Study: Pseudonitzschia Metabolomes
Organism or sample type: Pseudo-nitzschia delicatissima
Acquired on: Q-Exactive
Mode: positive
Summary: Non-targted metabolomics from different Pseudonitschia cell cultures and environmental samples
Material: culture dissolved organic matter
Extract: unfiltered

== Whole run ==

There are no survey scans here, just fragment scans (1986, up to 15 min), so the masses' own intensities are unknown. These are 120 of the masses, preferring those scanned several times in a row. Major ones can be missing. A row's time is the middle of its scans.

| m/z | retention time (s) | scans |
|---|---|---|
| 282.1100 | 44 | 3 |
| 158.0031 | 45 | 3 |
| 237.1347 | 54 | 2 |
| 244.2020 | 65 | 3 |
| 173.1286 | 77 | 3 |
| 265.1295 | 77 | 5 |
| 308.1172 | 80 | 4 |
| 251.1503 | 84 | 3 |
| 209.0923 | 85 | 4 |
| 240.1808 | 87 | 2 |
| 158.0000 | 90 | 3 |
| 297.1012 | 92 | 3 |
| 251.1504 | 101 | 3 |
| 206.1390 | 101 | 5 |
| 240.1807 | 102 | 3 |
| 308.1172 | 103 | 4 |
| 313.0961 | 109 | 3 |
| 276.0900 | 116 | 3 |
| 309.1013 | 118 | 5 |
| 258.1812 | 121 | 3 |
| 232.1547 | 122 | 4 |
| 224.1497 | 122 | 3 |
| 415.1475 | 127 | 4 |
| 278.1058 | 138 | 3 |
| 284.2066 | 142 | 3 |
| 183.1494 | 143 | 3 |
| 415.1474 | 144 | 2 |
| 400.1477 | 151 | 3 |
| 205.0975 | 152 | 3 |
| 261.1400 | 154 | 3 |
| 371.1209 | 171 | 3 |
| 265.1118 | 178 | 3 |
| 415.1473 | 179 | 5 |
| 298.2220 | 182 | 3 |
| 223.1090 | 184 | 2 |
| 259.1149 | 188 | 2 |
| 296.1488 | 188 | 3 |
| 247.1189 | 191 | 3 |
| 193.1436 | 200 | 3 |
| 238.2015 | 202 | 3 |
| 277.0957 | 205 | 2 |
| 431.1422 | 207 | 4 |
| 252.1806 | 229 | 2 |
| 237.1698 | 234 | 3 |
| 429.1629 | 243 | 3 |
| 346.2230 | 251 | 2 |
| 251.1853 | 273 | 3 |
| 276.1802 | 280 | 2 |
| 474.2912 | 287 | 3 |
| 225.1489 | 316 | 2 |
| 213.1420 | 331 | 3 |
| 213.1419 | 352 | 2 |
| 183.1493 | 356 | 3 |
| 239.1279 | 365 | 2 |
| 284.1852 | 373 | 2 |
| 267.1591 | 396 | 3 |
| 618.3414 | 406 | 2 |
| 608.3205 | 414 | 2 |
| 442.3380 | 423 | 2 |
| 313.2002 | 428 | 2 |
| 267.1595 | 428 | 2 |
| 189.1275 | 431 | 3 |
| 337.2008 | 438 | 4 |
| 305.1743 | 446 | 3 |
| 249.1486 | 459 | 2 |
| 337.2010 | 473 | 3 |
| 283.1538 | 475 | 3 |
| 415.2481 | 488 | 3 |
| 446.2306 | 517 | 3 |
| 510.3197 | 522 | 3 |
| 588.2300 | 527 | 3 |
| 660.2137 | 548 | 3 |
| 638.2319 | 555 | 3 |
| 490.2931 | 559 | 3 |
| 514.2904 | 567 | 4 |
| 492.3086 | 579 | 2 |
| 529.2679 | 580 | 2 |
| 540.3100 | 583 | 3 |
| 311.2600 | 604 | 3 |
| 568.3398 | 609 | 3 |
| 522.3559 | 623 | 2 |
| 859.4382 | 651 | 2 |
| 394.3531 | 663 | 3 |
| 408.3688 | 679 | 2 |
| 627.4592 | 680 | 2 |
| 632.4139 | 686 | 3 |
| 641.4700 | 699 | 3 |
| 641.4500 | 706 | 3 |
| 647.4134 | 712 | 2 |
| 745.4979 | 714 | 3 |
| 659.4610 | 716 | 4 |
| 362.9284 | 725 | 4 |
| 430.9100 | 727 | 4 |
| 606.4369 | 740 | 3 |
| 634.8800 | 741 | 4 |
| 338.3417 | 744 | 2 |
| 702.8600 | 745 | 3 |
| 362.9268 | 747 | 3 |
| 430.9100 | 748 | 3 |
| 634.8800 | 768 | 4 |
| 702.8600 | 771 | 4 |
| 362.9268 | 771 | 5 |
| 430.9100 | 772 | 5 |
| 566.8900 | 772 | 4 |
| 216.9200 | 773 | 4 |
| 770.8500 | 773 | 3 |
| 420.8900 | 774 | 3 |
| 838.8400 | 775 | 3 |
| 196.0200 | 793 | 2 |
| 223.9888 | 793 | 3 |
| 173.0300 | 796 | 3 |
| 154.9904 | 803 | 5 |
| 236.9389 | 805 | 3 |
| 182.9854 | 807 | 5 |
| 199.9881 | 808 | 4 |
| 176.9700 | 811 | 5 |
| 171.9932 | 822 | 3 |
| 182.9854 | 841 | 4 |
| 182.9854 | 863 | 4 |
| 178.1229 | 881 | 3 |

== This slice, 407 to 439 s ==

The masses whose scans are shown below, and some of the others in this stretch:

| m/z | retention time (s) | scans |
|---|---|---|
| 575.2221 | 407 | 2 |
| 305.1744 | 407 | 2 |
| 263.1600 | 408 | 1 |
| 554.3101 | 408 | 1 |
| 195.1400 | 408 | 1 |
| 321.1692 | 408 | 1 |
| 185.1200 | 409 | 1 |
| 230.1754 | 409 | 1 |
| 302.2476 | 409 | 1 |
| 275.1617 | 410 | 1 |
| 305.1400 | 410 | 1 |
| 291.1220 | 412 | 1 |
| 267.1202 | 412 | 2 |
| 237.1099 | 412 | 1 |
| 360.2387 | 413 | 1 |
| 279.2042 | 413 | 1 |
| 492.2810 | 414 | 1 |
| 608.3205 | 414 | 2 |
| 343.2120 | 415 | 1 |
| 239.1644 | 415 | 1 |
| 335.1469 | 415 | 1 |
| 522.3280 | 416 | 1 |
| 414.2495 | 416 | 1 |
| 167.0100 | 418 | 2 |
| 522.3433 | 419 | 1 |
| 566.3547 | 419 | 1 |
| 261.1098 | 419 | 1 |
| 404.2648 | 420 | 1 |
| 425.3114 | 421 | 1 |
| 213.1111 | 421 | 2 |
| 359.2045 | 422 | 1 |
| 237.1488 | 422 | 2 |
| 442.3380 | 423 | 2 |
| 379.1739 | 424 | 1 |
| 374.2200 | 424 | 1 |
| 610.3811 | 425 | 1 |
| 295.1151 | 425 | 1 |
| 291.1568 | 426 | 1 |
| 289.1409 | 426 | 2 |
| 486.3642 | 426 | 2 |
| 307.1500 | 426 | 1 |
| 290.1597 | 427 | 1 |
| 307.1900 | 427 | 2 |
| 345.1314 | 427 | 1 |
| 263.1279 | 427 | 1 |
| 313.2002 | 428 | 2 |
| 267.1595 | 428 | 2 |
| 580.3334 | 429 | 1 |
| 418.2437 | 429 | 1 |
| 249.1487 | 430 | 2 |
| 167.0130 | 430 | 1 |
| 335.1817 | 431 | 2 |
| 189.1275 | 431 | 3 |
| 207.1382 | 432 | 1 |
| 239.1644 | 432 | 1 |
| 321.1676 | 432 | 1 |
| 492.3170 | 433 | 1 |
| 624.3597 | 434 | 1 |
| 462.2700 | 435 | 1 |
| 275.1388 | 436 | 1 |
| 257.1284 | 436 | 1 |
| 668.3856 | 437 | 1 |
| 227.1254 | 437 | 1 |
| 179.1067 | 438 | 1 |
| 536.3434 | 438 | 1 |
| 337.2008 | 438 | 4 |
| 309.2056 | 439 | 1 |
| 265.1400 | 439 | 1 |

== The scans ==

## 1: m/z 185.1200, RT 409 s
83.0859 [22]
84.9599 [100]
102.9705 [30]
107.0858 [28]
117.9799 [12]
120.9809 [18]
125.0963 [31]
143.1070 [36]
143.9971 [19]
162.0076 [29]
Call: Best ion formula, uncertain: C10H17O3+. Much of the strong signal is not assigned to this ion.

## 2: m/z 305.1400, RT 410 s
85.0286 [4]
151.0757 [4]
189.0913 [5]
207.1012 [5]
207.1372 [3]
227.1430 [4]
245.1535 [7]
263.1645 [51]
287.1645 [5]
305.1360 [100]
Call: Low-mass fragments fit 85.0286 C4H5O2+.

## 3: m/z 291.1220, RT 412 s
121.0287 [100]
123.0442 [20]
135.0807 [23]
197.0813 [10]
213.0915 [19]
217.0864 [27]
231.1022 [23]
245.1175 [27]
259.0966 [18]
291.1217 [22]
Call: Ion C16H19O5+, likely [M+H]+ of C16H18O5; structure open. (p = 0.86).
Peak formulas, by exact mass: 291.1217 = C16H19O5+ precursor; 259.0966 = C15H15O4+ (CH4O lost); 245.1175 = C15H17O3+ (CH2O2 lost); 231.1022 = C14H15O3+ (C2H4O2 lost); 217.0864 = C13H13O3+ (C3H6O2 lost); 213.0915 = C14H13O2+ (C2H6O3 lost); 197.0813 = C10H13O4+ (C6H6O lost); 135.0807 = C9H11O+ (C7H8O4 lost); 123.0442 = C7H7O2+ (C9H12O3 lost); 121.0287 = C7H5O2+ (C9H14O3 lost)

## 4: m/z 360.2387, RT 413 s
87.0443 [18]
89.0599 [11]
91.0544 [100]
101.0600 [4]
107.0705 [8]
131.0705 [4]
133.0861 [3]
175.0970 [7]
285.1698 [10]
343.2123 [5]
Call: The ion is C18H34NO6+. (p = 0.99).
Peak formulas, by exact mass: 343.2123 = C18H31O6+ (NH3 lost); 285.1698 = C15H25O5+ (C3H9NO lost); 175.0970 = C8H15O4+ (C10H19NO2 lost); 107.0705 = C4H11O3+; 101.0600 = C5H9O2+; 91.0544 = C7H7+; 89.0599 = C4H9O2+; 87.0443 = C4H7O2+

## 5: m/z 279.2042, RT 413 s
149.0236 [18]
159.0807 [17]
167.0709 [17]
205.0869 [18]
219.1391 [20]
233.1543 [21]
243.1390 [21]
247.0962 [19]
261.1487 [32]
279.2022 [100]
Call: No confident match or formula.

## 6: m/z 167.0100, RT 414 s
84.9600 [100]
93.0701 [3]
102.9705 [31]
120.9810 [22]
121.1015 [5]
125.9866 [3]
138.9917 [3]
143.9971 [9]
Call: Reads as calcium adduct ion (CaC3H8N2O2Na+). (p = 0.86)

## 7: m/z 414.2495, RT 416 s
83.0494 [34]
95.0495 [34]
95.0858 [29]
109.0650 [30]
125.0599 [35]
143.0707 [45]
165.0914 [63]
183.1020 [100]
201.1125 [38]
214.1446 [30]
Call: Ion C21H36NO7+, likely [M+H]+ of C21H35NO7; structure open. (p = 0.90).
Peak formulas, by exact mass: 214.1446 = C11H20NO3+; 201.1125 = C10H17O4+; 183.1020 = C10H15O3+; 165.0914 = C10H13O2+; 143.0707 = C7H11O3+; 125.0599 = C7H9O2+; 109.0650 = C7H9O+; 95.0858 = C7H11+; 95.0495 = C6H7O+; 83.0494 = C5H7O+

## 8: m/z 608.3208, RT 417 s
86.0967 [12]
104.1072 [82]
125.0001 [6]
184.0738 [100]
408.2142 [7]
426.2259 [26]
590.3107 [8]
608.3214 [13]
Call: Candidate ion formulas, none certain: C28H51NO11P+ 0.73; C33H47NNaO8+ 0.12. Top candidate: [M+H]+ of C28H50NO11P. If C28H51NO11P+: assigned ions: 590.3107 C28H49NO10P+, 426.2259 C18H37NO8P+, 408.2142 C18H35NO7P+, 184.0738 C5H15NO4P+, 125.0001 C2H6O4P+, 104.1072 C5H14NO+, 86.0967 C5H12N+.

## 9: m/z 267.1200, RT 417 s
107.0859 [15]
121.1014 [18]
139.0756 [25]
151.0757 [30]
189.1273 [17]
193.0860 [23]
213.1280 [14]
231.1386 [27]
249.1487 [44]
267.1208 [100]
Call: Best ion formula, uncertain: C12H20NaO5+. (p = 0.61).
Peak formulas, by exact mass: 267.1208 = C12H20NaO5+ precursor; 193.0860 = C11H13O3+; 151.0757 = C9H11O2+; 139.0756 = C8H11O2+ (C4H9NaO3 lost); 121.1014 = C9H13+ (C3H7NaO5 lost); 107.0859 = C8H11+ (C4H9NaO5 lost)

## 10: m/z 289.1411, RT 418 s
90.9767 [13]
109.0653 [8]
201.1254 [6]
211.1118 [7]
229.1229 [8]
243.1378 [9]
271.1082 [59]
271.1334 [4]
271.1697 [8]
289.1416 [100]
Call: Ion C15H22NaO4+, likely [M+Na]+ of C15H22O4; structure open.

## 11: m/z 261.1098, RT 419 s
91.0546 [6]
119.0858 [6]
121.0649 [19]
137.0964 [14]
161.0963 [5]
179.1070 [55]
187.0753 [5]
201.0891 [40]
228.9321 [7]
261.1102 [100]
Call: Ion C13H18NaO4+, likely [M+Na]+ of C13H18O4; structure open. (p = 0.92).
Peak formulas, by exact mass: 261.1102 = C13H18NaO4+ precursor; 201.0891 = C11H14NaO2+ (C2H4O2 lost); 187.0753 = C12H11O2+; 179.1070 = C11H15O2+ (C2H3NaO2 lost); 161.0963 = C11H13O+ (C2H5NaO3 lost); 137.0964 = C9H13O+ (C4H5NaO3 lost); 121.0649 = C8H9O+ (C5H9NaO3 lost); 119.0858 = C9H11+ (C4H7NaO4 lost); 91.0546 = C7H7+ (C6H11NaO4 lost)

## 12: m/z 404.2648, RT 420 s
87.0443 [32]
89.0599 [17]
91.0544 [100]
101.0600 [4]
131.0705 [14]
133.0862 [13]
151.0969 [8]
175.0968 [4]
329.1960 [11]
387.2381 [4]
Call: Ion C20H38NO7+, likely [M+NH4]+ of C20H34O7; structure open. (p = 0.98). Likely class: Benzene and substituted derivatives.
Peak formulas, by exact mass: 387.2381 = C20H35O7+ (NH3 lost); 329.1960 = C17H29O6+ (C3H9NO lost); 175.0968 = C8H15O4+; 151.0969 = C6H15O4+; 133.0862 = C6H13O3+; 131.0705 = C6H11O3+; 101.0600 = C5H9O2+; 91.0544 = C7H7+; 89.0599 = C4H9O2+; 87.0443 = C4H7O2+

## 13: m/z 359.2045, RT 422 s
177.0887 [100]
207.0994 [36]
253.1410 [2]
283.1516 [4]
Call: The ion is C14H27N6O5+. (p = 0.97). Likely class: Organonitrogen compounds.
Peak formulas, by exact mass: 177.0887 = C7H9N6+

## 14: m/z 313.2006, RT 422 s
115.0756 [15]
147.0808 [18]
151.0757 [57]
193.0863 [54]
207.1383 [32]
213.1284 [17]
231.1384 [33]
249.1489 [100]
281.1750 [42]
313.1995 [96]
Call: Neutral losses: CH4O to 281.1750. Candidate ion formulas, none certain: C17H29O5+ 0.87. If C17H29O5+: assigned ions: 281.1750 C16H25O4+, 249.1489 C15H21O3+, 231.1384 C15H19O2+, 213.1284 C15H17O+, 207.1383 C13H19O2+, 151.0757 C9H11O2+, 147.0808 C10H11O+, 115.0756 C6H11O2+.

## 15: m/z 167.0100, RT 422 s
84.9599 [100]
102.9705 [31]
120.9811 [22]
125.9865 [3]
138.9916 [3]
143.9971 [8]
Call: Reads as calcium adduct ion (CaC3H8N2O2Na+). (p = 0.86)

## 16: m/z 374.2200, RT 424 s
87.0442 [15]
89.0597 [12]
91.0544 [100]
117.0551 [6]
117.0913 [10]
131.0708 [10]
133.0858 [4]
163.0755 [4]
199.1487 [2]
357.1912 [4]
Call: Low-mass fragments fit 131.0708 C6H11O3+, 117.0913 C6H13O2+, 117.0551 C5H9O3+, 91.0544 C7H7+, 89.0597 C4H9O2+, 87.0442 C4H7O2+. Commonly read as 91.0544 (benzyl or tropylium), though other structures fit. Candidate ion formulas, none certain: C17H33N3O4P+ 0.16.

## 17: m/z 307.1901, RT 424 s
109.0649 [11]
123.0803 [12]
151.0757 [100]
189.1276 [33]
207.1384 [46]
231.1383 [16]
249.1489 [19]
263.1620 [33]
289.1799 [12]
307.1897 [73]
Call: Best ion formula, uncertain: C18H27O4+. This scan alone may not settle the call. (p = 0.85).
Peak formulas, by exact mass: 307.1897 = C18H27O4+ precursor; 289.1799 = C18H25O3+ (H2O lost); 249.1489 = C15H21O3+ (C3H6O lost); 231.1383 = C15H19O2+ (C3H8O2 lost); 207.1384 = C13H19O2+ (C5H8O2 lost); 189.1276 = C13H17O+ (C5H10O3 lost); 151.0757 = C9H11O2+ (C9H16O2 lost); 123.0803 = C8H11O+ (C10H16O3 lost); 109.0649 = C7H9O+ (C11H18O3 lost)

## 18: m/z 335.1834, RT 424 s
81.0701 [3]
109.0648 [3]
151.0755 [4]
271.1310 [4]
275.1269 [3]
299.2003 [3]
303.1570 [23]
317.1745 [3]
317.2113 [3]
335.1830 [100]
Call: Best ion formula, uncertain: C17H28NaO5+. (p = 0.83).
Peak formulas, by exact mass: 335.1830 = C17H28NaO5+ precursor; 303.1570 = C16H24NaO4+ (CH4O lost); 275.1269 = C14H20NaO4+ (C3H8O lost); 151.0755 = C9H11O2+ (C8H17NaO3 lost); 109.0648 = C7H9O+; 81.0701 = C6H9+

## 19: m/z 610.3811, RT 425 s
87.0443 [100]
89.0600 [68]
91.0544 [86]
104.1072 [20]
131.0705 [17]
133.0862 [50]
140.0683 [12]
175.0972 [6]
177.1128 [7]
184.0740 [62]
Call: Candidate ion formulas, none certain: C29H56NO12+ 0.61. If C29H56NO12+: peaks explained: 177.1128 C8H17O4+, 175.0972 C8H15O4+, 133.0862 C6H13O3+, 131.0705 C6H11O3+, 91.0544 C7H7+, 89.0600 C4H9O2+, 87.0443 C4H7O2+.

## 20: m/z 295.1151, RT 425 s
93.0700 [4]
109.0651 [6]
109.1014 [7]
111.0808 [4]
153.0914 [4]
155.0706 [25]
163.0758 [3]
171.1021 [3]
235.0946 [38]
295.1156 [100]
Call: Best ion formula, uncertain: C13H20NaO6+. Another ion of the same compound would help confirm this. (p = 0.85).
Peak formulas, by exact mass: 295.1156 = C13H20NaO6+ precursor; 235.0946 = C11H16NaO4+ (C2H4O2 lost); 171.1021 = C9H15O3+ (C4H5NaO3 lost); 163.0758 = C10H11O2+; 155.0706 = C8H11O3+ (C5H9NaO3 lost); 153.0914 = C9H13O2+ (C4H7NaO4 lost); 111.0808 = C7H11O+ (C6H9NaO5 lost); 109.1014 = C8H13+ (C5H7NaO6 lost); 109.0651 = C7H9O+ (C6H11NaO5 lost); 93.0700 = C7H9+

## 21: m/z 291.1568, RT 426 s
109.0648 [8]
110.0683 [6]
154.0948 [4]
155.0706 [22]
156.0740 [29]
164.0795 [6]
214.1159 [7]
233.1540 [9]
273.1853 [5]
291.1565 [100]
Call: Best ion formula, uncertain: C15H24NaO4+. This scan alone may not settle the call.

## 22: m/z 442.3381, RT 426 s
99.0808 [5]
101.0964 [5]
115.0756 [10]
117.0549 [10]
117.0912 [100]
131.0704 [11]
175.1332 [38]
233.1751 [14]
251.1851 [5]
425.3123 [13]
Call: [M+NH4]+ of C21H44O8, probably PPG (7), CC(O)COC(C)COC(C)COC(C)COC(C)COC(C)COC(C)CO. (p = 0.75). Likely class: Organooxygen compounds.
Peak formulas, by exact mass: 425.3123 = C21H45O8+ (NH3 lost); 251.1851 = C12H27O5+ (C9H21NO3 lost); 233.1751 = C12H25O4+; 175.1332 = C9H19O3+; 131.0704 = C6H11O3+; 117.0912 = C6H13O2+; 117.0549 = C5H9O3+; 115.0756 = C6H11O2+; 101.0964 = C6H13O+; 99.0808 = C6H11O+
Structure candidates for C21H44O8 [M+NH4]+, most likely first: PPG (7), CC(O)COC(C)COC(C)COC(C)COC(C)COC(C)COC(C)CO (0.75); CC(O)COCC(C)OCC(C)OCC(C)OCC(C)OCC(C)OCC(C)O (0.04); other (0.21)

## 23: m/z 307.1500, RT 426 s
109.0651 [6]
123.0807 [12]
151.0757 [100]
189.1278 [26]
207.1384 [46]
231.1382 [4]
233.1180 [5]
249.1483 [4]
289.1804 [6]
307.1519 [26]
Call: Best ion formula, uncertain: C15H24NaO5+. (p = 0.64).
Peak formulas, by exact mass: 307.1519 = C15H24NaO5+ precursor; 233.1180 = C14H17O3+; 207.1384 = C13H19O2+ (C2H5NaO3 lost); 189.1278 = C13H17O+; 151.0757 = C9H11O2+ (C6H13NaO3 lost); 123.0807 = C8H11O+ (C7H13NaO4 lost); 109.0651 = C7H9O+ (C8H15NaO4 lost)

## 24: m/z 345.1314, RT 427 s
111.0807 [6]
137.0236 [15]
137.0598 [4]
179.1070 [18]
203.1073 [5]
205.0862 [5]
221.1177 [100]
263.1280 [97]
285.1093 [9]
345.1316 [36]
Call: Best ion formula, uncertain: C17H22NaO6+. (p = 0.53).
Peak formulas, by exact mass: 345.1316 = C17H22NaO6+ precursor; 285.1093 = C15H18NaO4+ (C2H4O2 lost); 263.1280 = C15H19O4+ (C2H3NaO2 lost); 221.1177 = C13H17O3+ (C4H5NaO3 lost); 205.0862 = C12H13O3+ (C5H9NaO3 lost); 203.1073 = C13H15O2+ (C4H7NaO4 lost); 179.1070 = C11H15O2+ (C6H7NaO4 lost); 137.0236 = C7H5O3+; 111.0807 = C7H11O+

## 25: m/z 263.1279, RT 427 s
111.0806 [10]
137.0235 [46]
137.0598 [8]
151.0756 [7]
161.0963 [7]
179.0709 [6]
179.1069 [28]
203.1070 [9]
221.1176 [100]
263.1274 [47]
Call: The ion is C15H19O4+. (p = 1.00).
Peak formulas, by exact mass: 263.1274 = C15H19O4+ precursor; 221.1176 = C13H17O3+ (C2H2O lost); 203.1070 = C13H15O2+ (C2H4O2 lost); 179.1069 = C11H15O2+ (C4H4O2 lost); 179.0709 = C10H11O3+ (C5H8O lost); 161.0963 = C11H13O+ (C4H6O3 lost); 151.0756 = C9H11O2+ (C6H8O2 lost); 137.0598 = C8H9O2+ (C7H10O2 lost); 137.0235 = C7H5O3+ (C8H14O lost); 111.0806 = C7H11O+ (C8H8O3 lost)

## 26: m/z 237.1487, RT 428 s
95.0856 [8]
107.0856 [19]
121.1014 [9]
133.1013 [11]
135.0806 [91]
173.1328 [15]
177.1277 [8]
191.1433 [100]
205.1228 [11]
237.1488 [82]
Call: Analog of Terrecyclic Acid (C=C1C(=O)CC2C3CCC(C(=O)O)C12CC3(C)C); mass difference -12.0000, -C. So [M+H]+ of C14H20O3. The formula is firmer than the structure.
Peak formulas, by exact mass: 237.1488 = C14H21O3+ precursor; 191.1433 = C13H19O+ (CH2O2 lost); 177.1277 = C12H17O+ (C2H4O2 lost); 173.1328 = C13H17+ (CH2O2 + H2O lost); 135.0806 = C9H11O+ (C5H10O2 lost); 133.1013 = C10H13+ (C4H8O3 lost); 121.1014 = C9H13+ (C5H8O3 lost); 107.0856 = C8H11+ (C6H10O3 lost); 95.0856 = C7H11+ (C7H10O3 lost)

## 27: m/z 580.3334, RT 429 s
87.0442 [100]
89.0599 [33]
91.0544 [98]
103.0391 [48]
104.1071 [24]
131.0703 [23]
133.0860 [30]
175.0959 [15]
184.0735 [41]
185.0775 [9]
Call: Low-mass fragments fit 133.0860 C6H13O3+, 131.0703 C6H11O3+, 104.1071 C5H14NO+, 103.0391 C4H7O3+, 91.0544 C7H7+, 89.0599 C4H9O2+, 87.0442 C4H7O2+. Commonly read as 133.0860 (polyethylene glycol unit), 104.1071 (choline), 91.0544 (benzyl or tropylium), though other structures fit.

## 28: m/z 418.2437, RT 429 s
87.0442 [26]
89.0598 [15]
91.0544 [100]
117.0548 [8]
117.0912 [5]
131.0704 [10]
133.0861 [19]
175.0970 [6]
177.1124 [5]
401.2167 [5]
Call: Ion C20H36NO8+, likely [M+NH4]+ of C20H32O8; structure open. (p = 0.99).
Peak formulas, by exact mass: 401.2167 = C20H33O8+ (NH3 lost); 177.1124 = C8H17O4+; 175.0970 = C8H15O4+; 133.0861 = C6H13O3+; 131.0704 = C6H11O3+; 117.0912 = C6H13O2+; 117.0548 = C5H9O3+; 91.0544 = C7H7+; 89.0598 = C4H9O2+; 87.0442 = C4H7O2+
Structure candidates for C20H32O8 [M+NH4]+, most likely first: O=C(O)CCOCCOCCOCCOCCOCCOCc1ccccc1 (0.23); O=C(CCOCCOCCOCCOCCOCCO)OCc1ccccc1 (0.13); other (0.64)

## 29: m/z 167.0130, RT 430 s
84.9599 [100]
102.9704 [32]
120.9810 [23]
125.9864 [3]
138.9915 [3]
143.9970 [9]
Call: Reads as inorganic or metal-containing ion. (p = 0.80)

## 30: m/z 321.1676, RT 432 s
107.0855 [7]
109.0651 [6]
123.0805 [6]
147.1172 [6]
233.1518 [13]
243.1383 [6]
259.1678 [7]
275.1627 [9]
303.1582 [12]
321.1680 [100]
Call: Best ion formula, uncertain: C16H26NaO5+. (p = 0.86).
Peak formulas, by exact mass: 321.1680 = C16H26NaO5+ precursor; 303.1582 = C16H24NaO4+ (H2O lost); 275.1627 = C15H24NaO3+ (CH2O2 lost); 259.1678 = C15H24NaO2+ (CH2O3 lost); 243.1383 = C16H19O2+; 233.1518 = C13H22NaO2+ (C3H4O3 lost); 147.1172 = C11H15+ (C5H11NaO5 lost); 123.0805 = C8H11O+ (C8H15NaO4 lost); 109.0651 = C7H9O+; 107.0855 = C8H11+

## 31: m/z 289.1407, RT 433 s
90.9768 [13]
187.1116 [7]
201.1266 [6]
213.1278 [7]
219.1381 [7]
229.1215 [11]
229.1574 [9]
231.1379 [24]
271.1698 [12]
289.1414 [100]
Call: The ion is C15H22NaO4+. Another ion of the same compound would help confirm this. (p = 0.97).
Peak formulas, by exact mass: 289.1414 = C15H22NaO4+ precursor; 231.1379 = C15H19O2+; 229.1215 = C15H17O2+; 219.1381 = C14H19O2+ (CH3NaO2 lost); 213.1278 = C15H17O+; 187.1116 = C13H15O+

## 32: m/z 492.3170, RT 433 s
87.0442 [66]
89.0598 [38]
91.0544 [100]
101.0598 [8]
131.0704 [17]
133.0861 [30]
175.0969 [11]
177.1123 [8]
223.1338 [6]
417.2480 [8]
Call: Ion C24H46NO9+, likely [M+NH4]+ of C24H42O9; structure open. (p = 0.91). Likely class: Benzene and substituted derivatives.
Peak formulas, by exact mass: 417.2480 = C21H37O8+ (C3H9NO lost); 223.1338 = C13H19O3+; 177.1123 = C8H17O4+; 175.0969 = C8H15O4+; 133.0861 = C6H13O3+; 131.0704 = C6H11O3+; 101.0598 = C5H9O2+; 91.0544 = C7H7+; 89.0598 = C4H9O2+; 87.0442 = C4H7O2+

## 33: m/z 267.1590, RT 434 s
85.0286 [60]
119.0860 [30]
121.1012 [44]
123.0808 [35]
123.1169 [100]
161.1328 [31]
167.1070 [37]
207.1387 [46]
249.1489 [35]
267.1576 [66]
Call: This mass peaks at the same time as that of scan 10, and together they fit one molecule, C15H22O4, as [M+Na]+ there and [M+H]+ here. Without that clue: Neutral losses: H2O to 249.1489, C2H4O2 to 207.1387, C6H10O4 to 121.1012. Low-mass fragments fit 161.1328 C12H17+, 123.1169 C9H15+, 123.0808 C8H11O+, 121.1012 C9H13+, 119.0860 C9H11+, 85.0286 C4H5O2+.

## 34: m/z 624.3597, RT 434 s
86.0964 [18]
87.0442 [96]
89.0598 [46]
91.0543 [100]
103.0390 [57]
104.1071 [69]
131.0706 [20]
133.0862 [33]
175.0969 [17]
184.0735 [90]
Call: Low-mass fragments fit 133.0862 C6H13O3+, 131.0706 C6H11O3+, 104.1071 C5H14NO+, 103.0390 C4H7O3+, 91.0543 C7H7+, 89.0598 C4H9O2+, 87.0442 C4H7O2+, 86.0964 C5H12N+. Commonly read as 133.0862 (polyethylene glycol unit), 104.1071 (choline), 91.0543 (benzyl or tropylium), though other structures fit.

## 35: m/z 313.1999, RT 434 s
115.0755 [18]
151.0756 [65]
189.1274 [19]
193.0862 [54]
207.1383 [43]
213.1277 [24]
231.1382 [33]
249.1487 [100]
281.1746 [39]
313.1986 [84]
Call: Neutral losses: CH4O to 281.1746. Candidate ion formulas, none certain: C17H29O5+ 0.62. If C17H29O5+: assigned product ions: 281.1746 C16H25O4+, 249.1487 C15H21O3+, 231.1382 C15H19O2+, 213.1277 C15H17O+, 207.1383 C13H19O2+, 151.0756 C9H11O2+, 115.0755 C6H11O2+.

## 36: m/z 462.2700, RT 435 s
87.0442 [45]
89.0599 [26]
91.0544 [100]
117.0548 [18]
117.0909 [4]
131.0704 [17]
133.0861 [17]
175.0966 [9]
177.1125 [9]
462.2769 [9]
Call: Ion C22H40NO9+, likely [M+NH4]+ of C22H36O9; structure open. (p = 0.96).
Peak formulas, by exact mass: 177.1125 = C8H17O4+; 175.0966 = C8H15O4+; 133.0861 = C6H13O3+; 131.0704 = C6H11O3+; 117.0909 = C6H13O2+; 117.0548 = C5H9O3+; 91.0544 = C7H7+; 89.0599 = C4H9O2+; 87.0442 = C4H7O2+
Structure candidates for C22H36O9 [M+NH4]+, most likely first: O=C(CCOCCOCCOCCOCCOCCOCCO)OCc1ccccc1 (0.19); O=C(O)CCOCCOCCOCCOCCOCCOCCOCc1ccccc1 (0.18); COC(=O)COCCOCCOCCOCCOCCOCCOCc1ccccc1 (0.15); other (0.48)

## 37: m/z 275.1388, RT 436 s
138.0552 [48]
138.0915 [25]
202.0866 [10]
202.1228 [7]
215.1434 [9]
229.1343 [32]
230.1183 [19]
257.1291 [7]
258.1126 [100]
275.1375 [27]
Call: Ion C15H19N2O3+, likely [M+H]+ of C15H18N2O3; structure open. (p = 0.82).
Peak formulas, by exact mass: 275.1375 = C15H19N2O3+ precursor; 258.1126 = C15H16NO3+ (NH3 lost); 257.1291 = C15H17N2O2+ (H2O lost); 230.1183 = C14H16NO2+ (CH3NO lost); 229.1343 = C14H17N2O+ (CH2O2 lost); 202.1228 = C13H16NO+ (C2H3NO2 lost); 202.0866 = C12H12NO2+ (C3H7NO lost); 138.0915 = C8H12NO+ (C7H7NO2 lost); 138.0552 = C7H8NO2+ (C8H11NO lost)

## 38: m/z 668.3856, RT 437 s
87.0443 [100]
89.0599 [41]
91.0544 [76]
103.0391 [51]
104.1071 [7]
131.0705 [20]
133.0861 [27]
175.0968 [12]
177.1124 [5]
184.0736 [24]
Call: Tentatively O=C(OCCOCCOCCOCCOCCOCCOCCOCCOCCOCCOCCOCCO)c1ccccc1 (C31H54O14, [M+NH4]+). This scan alone may not settle the call. (p = 0.65).
Peak formulas, by exact mass: 177.1124 = C8H17O4+; 175.0968 = C8H15O4+; 133.0861 = C6H13O3+; 131.0705 = C6H11O3+; 103.0391 = C4H7O3+; 91.0544 = C7H7+; 89.0599 = C4H9O2+; 87.0443 = C4H7O2+
Structure candidates for C31H54O14 [M+NH4]+, most likely first: O=C(OCCOCCOCCOCCOCCOCCOCCOCCOCCOCCOCCOCCO)c1ccccc1 (0.65); other (0.35)

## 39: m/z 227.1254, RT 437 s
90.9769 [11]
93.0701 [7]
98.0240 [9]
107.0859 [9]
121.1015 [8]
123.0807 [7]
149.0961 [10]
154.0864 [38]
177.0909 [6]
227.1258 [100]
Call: Best ion formula, uncertain: C10H20NaO4+. This spectrum alone may not be enough to confirm it.

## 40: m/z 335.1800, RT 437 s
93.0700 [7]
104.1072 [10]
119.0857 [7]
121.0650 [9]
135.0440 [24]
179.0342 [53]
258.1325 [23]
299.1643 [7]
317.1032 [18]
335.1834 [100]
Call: Low-mass fragments fit 121.0650 C8H9O+, 119.0857 C9H11+, 104.1072 C5H14NO+, 93.0700 C7H9+. Commonly read as 104.1072 (choline), though other structures fit.

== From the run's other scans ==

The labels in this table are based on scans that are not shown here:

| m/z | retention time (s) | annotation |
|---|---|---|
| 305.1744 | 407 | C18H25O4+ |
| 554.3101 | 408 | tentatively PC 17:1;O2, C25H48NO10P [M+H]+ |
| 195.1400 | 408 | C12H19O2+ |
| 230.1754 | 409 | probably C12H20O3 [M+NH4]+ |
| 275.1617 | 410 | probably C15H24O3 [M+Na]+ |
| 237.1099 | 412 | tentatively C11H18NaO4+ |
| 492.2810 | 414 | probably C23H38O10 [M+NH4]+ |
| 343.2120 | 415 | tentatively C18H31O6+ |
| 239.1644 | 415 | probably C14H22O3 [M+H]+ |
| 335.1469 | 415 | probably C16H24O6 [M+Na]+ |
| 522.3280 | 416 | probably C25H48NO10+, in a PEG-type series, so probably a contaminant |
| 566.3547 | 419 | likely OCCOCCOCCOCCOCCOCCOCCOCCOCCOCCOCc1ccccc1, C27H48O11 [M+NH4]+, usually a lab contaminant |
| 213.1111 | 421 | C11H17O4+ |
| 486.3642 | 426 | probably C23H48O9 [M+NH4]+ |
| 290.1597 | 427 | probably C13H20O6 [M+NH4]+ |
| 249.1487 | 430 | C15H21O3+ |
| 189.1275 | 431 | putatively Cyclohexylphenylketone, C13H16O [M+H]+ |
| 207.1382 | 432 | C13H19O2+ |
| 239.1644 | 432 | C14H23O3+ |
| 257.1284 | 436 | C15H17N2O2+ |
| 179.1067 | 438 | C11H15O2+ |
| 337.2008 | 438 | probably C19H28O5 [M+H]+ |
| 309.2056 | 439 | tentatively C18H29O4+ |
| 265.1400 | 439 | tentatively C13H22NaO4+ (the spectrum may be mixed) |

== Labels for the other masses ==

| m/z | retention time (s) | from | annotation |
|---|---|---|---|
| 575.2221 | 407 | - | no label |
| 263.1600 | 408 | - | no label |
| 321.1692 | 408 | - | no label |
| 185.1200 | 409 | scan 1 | tentatively C10H17O3+ (the spectrum may be mixed) |
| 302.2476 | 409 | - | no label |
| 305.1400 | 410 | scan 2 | no label |
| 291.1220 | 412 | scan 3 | probably C16H18O5 [M+H]+ |
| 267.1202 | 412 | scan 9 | tentatively C12H20NaO5+ |
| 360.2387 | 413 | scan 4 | C18H34NO6+ |
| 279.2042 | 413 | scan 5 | no label |
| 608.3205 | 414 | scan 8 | no label |
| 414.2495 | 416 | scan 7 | probably C21H35NO7 [M+H]+ |
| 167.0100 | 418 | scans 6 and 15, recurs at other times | probably a calcium adduct ion (perhaps background, or a peak's tail) |
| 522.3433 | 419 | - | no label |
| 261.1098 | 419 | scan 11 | probably C13H18O4 [M+Na]+ |
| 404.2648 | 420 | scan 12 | probably C20H34O7 [M+NH4]+ |
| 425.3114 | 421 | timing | probably [M+H]+ of the molecule that gives 442.3380 (likely PPG (7)), usually a lab contaminant |
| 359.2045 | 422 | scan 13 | C14H27N6O5+ |
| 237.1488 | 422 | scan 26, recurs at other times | probably C14H20O3 [M+H]+ (perhaps background, or a peak's tail) |
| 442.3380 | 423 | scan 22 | likely PPG (7), C21H44O8 [M+NH4]+, usually a lab contaminant |
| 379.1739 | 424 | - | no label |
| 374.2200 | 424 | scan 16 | no label |
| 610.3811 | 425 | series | likely a PEG-type polymer or detergent, in a series 44.026 Da apart in neutral mass |
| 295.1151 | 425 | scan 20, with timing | probably [M+Na]+ of the molecule that gives 290.1597 (C13H20O6) |
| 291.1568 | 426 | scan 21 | tentatively C15H24NaO4+ |
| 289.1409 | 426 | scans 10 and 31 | probably C15H22O4 [M+Na]+ |
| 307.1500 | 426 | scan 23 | tentatively C15H24NaO5+ |
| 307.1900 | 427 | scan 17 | tentatively C18H27O4+ |
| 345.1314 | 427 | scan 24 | tentatively C17H22NaO6+ |
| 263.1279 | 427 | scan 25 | C15H19O4+ |
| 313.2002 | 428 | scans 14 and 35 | no label |
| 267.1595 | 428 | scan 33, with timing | probably [M+H]+ of the molecule that gives 289.1409 (C15H22O4) |
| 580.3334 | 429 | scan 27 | no label |
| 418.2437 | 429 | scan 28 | probably C20H32O8 [M+NH4]+ |
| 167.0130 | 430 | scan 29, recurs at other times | probably an inorganic or metal-containing ion (perhaps background, or a peak's tail) |
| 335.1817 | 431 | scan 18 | tentatively C17H28NaO5+ |
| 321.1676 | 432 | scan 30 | tentatively C16H26NaO5+ |
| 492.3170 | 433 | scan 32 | probably C24H42O9 [M+NH4]+ |
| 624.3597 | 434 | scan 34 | no label |
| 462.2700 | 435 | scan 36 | probably C22H36O9 [M+NH4]+ |
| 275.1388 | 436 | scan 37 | probably C15H18N2O3 [M+H]+ |
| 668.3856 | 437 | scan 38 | tentatively O=C(OCCOCCOCCOCCOCCOCCOCCOCCOCCOCCOCCOCCO)c1ccccc1, C31H54O14 [M+NH4]+, usually a lab contaminant |
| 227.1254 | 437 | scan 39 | tentatively C10H20NaO4+ |
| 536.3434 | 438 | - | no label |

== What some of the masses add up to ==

- At 423 s, 2 masses probably come from one molecule, likely PPG (7) (C21H44O8), usually a lab contaminant: 442.3380 [M+NH4]+ and 425.3114 [M+H]+.
- At 426 s, 2 masses probably come from one molecule, C15H22O4: 289.1409 [M+Na]+ and 267.1595 [M+H]+.
- At 427 s, 2 masses probably come from one molecule, C13H20O6: 290.1597 [M+NH4]+ and 295.1151 [M+Na]+.